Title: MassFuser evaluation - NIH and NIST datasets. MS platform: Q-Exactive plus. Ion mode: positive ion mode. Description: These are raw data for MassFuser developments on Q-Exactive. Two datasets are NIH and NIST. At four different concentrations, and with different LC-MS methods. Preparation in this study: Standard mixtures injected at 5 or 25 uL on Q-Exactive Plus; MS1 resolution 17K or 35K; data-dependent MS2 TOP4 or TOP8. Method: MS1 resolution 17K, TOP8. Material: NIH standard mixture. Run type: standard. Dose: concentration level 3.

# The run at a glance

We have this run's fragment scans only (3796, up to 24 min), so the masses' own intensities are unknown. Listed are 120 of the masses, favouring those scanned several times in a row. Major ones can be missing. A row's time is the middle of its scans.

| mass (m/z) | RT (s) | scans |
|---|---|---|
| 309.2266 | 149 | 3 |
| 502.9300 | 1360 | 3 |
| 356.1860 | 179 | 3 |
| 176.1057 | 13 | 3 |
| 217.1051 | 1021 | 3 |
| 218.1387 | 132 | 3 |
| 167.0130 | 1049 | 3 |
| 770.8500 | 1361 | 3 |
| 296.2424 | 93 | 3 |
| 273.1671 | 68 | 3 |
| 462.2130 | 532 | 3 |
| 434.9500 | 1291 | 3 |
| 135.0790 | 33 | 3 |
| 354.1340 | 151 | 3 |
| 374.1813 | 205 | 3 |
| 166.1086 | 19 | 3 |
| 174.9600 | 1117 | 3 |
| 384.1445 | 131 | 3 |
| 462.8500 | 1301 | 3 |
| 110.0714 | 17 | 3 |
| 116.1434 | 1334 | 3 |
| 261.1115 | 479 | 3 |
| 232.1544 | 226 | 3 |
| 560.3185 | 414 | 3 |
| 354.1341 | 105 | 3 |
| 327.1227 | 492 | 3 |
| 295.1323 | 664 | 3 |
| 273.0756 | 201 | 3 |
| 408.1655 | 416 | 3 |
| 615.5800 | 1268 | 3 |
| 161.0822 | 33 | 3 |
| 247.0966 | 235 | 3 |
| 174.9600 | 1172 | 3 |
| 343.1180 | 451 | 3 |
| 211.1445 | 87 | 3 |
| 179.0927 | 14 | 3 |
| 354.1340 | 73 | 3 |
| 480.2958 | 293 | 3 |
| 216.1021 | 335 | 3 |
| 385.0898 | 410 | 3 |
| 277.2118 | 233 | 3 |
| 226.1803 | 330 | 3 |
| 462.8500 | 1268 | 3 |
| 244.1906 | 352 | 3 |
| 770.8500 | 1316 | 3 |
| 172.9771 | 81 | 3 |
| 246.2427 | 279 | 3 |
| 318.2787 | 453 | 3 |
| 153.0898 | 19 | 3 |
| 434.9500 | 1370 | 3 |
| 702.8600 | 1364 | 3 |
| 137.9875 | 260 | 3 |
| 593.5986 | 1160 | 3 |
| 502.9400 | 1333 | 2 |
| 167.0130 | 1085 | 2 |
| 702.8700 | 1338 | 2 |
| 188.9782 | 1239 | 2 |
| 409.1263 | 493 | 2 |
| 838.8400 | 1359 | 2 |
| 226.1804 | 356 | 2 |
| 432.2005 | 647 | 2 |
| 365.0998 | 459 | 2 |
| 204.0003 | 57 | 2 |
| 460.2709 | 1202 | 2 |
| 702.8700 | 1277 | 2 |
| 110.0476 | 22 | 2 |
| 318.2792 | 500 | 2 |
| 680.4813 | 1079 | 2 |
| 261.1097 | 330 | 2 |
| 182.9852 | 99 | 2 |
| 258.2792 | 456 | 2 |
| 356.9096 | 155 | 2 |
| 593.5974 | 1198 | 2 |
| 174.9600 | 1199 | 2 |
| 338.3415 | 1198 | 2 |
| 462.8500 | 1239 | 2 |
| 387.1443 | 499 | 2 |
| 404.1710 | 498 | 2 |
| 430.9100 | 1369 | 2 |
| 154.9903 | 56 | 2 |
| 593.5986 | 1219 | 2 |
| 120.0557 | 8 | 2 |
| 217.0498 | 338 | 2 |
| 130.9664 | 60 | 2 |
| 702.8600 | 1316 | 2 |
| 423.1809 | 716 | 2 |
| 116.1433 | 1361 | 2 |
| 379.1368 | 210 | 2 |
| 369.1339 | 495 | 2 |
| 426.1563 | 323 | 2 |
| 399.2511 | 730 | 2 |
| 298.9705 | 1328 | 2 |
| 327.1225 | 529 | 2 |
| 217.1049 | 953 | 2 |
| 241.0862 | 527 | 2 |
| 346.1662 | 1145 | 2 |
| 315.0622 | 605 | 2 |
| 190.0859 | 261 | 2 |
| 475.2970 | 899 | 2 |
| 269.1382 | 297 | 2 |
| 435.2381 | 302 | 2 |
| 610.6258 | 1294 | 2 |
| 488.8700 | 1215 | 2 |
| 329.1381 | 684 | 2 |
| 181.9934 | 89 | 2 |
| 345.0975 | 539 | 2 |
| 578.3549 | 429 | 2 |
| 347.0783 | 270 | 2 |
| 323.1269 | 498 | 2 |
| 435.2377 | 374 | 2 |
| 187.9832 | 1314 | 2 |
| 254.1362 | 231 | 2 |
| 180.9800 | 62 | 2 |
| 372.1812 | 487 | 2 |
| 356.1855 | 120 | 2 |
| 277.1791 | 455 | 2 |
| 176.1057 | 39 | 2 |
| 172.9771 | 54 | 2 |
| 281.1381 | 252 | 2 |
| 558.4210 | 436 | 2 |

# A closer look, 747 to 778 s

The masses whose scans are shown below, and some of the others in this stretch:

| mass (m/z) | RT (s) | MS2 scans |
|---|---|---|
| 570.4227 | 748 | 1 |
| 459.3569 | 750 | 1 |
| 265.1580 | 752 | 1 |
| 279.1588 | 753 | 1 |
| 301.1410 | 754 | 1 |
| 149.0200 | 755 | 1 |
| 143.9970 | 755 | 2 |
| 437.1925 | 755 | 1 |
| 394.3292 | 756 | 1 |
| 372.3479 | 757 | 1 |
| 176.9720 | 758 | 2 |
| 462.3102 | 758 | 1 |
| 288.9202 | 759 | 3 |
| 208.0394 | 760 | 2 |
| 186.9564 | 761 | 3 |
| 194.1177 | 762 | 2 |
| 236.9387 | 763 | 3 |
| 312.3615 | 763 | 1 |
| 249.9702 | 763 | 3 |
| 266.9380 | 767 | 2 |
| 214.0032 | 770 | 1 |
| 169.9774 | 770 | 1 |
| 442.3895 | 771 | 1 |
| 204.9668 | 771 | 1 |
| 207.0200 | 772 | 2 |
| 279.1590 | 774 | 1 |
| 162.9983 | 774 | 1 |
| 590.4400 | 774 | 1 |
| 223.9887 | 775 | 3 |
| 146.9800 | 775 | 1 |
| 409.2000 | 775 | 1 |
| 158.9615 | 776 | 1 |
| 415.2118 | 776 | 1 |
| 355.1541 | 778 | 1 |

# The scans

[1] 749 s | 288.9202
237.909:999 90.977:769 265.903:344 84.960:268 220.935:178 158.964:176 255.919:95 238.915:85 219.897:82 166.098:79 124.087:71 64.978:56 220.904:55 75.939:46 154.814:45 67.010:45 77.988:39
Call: Reads as inorganic or metal-containing ion.

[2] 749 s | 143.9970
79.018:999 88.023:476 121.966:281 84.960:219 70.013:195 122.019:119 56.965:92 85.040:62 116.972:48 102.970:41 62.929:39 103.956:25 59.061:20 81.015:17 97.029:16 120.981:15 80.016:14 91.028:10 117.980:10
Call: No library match. Formula: undetermined.

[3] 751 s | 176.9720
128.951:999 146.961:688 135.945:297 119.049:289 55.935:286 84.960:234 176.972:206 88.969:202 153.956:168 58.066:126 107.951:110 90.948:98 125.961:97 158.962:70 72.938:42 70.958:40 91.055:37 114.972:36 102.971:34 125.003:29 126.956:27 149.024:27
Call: Reads as inorganic or metal-containing ion.

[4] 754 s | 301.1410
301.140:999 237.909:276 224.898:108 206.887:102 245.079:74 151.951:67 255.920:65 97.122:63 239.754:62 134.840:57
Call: Ion formula C16H22NaO4+; adduct and structure open. This ion alone may not settle the call.

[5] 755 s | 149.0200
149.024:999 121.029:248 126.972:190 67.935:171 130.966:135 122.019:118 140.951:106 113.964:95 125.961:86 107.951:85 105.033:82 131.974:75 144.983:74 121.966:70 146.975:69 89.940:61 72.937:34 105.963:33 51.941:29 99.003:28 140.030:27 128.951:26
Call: Reads as inorganic or metal-containing ion.

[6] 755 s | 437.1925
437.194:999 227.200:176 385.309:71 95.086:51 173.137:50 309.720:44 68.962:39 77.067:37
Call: Best ion formula, uncertain: C24H30NaO6+. This scan alone may not settle the call.

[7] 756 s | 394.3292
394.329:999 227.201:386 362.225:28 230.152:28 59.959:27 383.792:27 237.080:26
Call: Ion formula C22H45NNaO3+; adduct and structure open. This ion alone may not settle the call.
Peak assignments:
227.201 C14H27O2+
394.329 precursor

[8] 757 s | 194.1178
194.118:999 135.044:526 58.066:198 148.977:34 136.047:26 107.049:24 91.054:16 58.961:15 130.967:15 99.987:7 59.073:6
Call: [M]+ of C11H16NO2; best candidate, uncertain: (4-carboxyphenyl)methyl-trimethylazanium, C[N+](C)(C)Cc1ccc(C(=O)O)cc1.
Structure candidates for C11H16NO2 [M]+, most likely first:
(4-carboxyphenyl)methyl-trimethylazanium, C[N+](C)(C)Cc1ccc(C(=O)O)cc1: 0.57
(3-carboxyphenyl)methyl-trimethylazanium, C[N+](C)(C)Cc1cccc(C(=O)O)c1: 0.06
none of these: 0.37
Peak assignments:
58.066 C3H8N+
107.049 C7H7O+ loss of C4H9NO
135.044 C8H7O2+ loss of C3H9N
194.118 precursor

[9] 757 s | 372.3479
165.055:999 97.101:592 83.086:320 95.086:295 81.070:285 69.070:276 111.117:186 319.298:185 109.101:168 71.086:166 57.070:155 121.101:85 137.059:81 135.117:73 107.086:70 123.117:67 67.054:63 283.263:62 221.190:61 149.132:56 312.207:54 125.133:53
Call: Ion formula C22H46NO3+; adduct and structure open.
Peak assignments:
57.070 C4H9+
67.054 C5H7+
69.070 C5H9+
71.086 C5H11+
81.070 C6H9+
83.086 C6H11+
95.086 C7H11+
97.101 C7H13+
107.086 C8H11+
109.101 C8H13+
111.117 C8H15+
121.101 C9H13+
123.117 C9H15+
125.133 C9H17+
135.117 C10H15+
149.132 C11H17+
283.263 C18H35O2+ loss of C4H11NO
319.298 C22H39O+ loss of 2 H2O + NH3

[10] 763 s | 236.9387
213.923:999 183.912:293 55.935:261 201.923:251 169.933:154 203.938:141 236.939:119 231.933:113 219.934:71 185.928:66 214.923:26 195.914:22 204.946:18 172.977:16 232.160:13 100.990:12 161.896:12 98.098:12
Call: Reads as inorganic or metal-containing ion.

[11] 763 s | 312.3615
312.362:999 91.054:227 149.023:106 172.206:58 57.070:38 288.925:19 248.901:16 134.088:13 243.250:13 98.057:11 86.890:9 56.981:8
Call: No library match. Formula: undetermined.

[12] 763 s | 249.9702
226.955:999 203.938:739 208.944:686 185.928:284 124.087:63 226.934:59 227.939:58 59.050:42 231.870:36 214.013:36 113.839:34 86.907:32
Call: Reads as inorganic or metal-containing ion.

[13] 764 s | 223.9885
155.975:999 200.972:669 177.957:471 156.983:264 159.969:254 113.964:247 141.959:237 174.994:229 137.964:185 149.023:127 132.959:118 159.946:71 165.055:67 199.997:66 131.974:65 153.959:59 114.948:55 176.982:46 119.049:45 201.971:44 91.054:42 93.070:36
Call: Reads as inorganic or metal-containing ion.

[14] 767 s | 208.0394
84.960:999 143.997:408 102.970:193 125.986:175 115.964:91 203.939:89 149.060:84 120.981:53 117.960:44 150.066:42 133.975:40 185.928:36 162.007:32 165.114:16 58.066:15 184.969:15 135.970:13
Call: Reads as calcium adduct ion (CaC7H10N3O2+).

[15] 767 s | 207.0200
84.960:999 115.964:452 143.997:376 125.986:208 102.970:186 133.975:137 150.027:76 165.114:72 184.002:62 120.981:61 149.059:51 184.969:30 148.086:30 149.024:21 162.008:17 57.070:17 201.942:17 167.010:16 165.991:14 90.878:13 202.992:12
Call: Reads as inorganic or metal-containing ion.

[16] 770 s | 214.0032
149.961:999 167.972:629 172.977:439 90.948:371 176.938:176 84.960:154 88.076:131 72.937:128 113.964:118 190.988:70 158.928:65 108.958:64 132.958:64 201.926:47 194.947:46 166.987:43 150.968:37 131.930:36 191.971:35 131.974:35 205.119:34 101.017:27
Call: Reads as inorganic or metal-containing ion.

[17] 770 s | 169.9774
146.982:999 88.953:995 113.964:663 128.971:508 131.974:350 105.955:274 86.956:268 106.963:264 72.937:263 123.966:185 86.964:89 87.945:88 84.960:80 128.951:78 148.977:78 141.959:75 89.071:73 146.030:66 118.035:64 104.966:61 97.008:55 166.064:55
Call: Reads as inorganic or metal-containing ion.

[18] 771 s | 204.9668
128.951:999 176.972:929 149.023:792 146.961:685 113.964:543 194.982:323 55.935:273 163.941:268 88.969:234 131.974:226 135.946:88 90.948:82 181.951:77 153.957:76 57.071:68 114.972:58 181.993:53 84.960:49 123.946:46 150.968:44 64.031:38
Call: Reads as inorganic or metal-containing ion.

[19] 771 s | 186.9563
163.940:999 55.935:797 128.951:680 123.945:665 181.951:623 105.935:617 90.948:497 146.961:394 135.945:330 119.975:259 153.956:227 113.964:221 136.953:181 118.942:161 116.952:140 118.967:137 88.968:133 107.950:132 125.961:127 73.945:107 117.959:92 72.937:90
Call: Reads as inorganic or metal-containing ion.

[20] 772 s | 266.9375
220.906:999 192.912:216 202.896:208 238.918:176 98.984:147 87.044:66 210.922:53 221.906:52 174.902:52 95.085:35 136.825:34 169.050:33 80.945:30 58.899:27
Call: Reads as inorganic or metal-containing ion.

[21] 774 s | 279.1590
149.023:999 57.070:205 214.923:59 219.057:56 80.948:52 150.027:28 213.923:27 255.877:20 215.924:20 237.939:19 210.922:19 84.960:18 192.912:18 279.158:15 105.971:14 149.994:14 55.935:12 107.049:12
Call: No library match. Formula candidates: C16H23O4+ 0.70. Top candidate: [M+H]+ of C16H22O4. Under C16H23O4+: fragments: 149.023 C8H5O3+, 57.070 C4H9+.

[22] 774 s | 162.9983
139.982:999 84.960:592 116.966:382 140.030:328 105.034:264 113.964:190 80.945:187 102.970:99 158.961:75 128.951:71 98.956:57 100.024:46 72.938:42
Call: Reads as inorganic or metal-containing ion.

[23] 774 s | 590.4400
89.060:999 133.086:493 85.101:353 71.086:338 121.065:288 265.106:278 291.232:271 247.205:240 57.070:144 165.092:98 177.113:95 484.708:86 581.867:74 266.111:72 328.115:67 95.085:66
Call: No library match. Formula: undetermined.

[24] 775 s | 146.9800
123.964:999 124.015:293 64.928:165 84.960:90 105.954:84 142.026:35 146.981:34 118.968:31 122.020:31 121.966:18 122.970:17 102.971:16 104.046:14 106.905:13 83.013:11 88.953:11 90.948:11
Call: Reads as inorganic or metal-containing ion.

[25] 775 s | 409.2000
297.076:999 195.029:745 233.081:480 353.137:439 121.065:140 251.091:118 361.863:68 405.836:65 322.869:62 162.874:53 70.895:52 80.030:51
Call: [M+H]+ of C25H28O5, probably 6,8-Diprenylnaringenin, CC(C)=CCc1c(O)c(CC=C(C)C)c2c(c1O)C(=O)CC(c1ccc(O)cc1)O2. Likely class: Flavonoids.
Structure candidates for C25H28O5 [M+H]+, most likely first:
6,8-Diprenylnaringenin, CC(C)=CCc1c(O)c(CC=C(C)C)c2c(c1O)C(=O)CC(c1ccc(O)cc1)O2: 0.70
CC(C)=CCc1c(O)c(CC=C(C)C)c2c(c1O)C(=O)C(c1ccc(O)cc1)CO2: 0.06
none of these: 0.24
Peak assignments:
121.065 C8H9O+
195.029 C9H7O5+
233.081 C13H13O4+
251.091 C13H15O5+
297.076 C17H13O5+
353.137 C21H21O5+ loss of C4H8

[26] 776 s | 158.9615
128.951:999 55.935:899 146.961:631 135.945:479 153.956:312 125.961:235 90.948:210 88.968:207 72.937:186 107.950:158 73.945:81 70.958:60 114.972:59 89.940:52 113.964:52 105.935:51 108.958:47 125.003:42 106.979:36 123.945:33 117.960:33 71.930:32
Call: Reads as salt cluster ion.

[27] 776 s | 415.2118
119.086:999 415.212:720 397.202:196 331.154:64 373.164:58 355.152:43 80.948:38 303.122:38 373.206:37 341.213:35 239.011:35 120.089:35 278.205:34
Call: Ion formula C24H31O6+; adduct and structure open.
Peak assignments:
119.086 C9H11+
331.154 C19H23O5+ loss of C5H8O
355.152 C21H23O5+ loss of C3H8O
373.164 C21H25O6+ loss of C3H6
397.202 C24H29O5+ loss of H2O
415.212 precursor

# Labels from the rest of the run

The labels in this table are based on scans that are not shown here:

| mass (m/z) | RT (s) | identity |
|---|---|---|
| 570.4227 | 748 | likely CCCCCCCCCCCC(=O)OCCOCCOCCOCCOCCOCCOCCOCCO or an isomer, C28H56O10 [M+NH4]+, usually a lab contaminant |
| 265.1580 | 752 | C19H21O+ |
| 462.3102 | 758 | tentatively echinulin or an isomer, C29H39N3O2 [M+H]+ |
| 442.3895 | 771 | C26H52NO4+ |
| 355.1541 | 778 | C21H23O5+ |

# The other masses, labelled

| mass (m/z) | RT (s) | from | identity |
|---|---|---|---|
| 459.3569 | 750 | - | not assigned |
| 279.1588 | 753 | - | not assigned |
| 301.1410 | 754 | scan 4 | probably C16H22NaO4+ |
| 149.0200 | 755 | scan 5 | probably an inorganic or metal-containing ion |
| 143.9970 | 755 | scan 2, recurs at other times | not assigned (perhaps background, or a peak's tail) |
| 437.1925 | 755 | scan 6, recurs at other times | tentatively C24H30NaO6+ (perhaps background, or a peak's tail) |
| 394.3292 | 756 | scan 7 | probably C22H45NNaO3+ |
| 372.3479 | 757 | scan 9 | C22H46NO3+ |
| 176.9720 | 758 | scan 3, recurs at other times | probably an inorganic or metal-containing ion (perhaps background, or a peak's tail) |
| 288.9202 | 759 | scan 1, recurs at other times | probably an inorganic or metal-containing ion (perhaps background, or a peak's tail) |
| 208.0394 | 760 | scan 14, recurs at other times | probably a calcium adduct ion (perhaps background, or a peak's tail) |
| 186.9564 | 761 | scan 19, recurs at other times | probably an inorganic or metal-containing ion (perhaps background, or a peak's tail) |
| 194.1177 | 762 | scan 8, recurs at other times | tentatively (4-carboxyphenyl)methyl-trimethylazanium, C11H16NO2 [M]+, usually a lab contaminant (perhaps background, or a peak's tail) |
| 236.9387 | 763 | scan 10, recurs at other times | probably an inorganic or metal-containing ion (perhaps background, or a peak's tail) |
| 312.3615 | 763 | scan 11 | not assigned |
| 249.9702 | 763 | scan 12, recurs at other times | probably an inorganic or metal-containing ion (perhaps background, or a peak's tail) |
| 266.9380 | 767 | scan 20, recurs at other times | probably an inorganic or metal-containing ion (perhaps background, or a peak's tail) |
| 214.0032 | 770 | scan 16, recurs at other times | probably an inorganic or metal-containing ion (perhaps background, or a peak's tail) |
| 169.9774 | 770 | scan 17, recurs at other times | probably an inorganic or metal-containing ion (perhaps background, or a peak's tail) |
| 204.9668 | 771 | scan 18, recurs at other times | probably an inorganic or metal-containing ion (perhaps background, or a peak's tail) |
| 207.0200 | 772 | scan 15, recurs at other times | probably an inorganic or metal-containing ion (perhaps background, or a peak's tail) |
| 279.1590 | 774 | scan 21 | not assigned |
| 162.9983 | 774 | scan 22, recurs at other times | probably an inorganic or metal-containing ion (perhaps background, or a peak's tail) |
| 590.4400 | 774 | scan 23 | not assigned |
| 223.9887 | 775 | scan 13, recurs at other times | probably an inorganic or metal-containing ion (perhaps background, or a peak's tail) |
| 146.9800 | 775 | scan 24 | probably an inorganic or metal-containing ion |
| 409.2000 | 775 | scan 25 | likely 6,8-Diprenylnaringenin, C25H28O5 [M+H]+ |
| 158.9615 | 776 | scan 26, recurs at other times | probably a salt cluster ion (perhaps background, or a peak's tail) |
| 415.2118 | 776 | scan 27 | C24H31O6+ |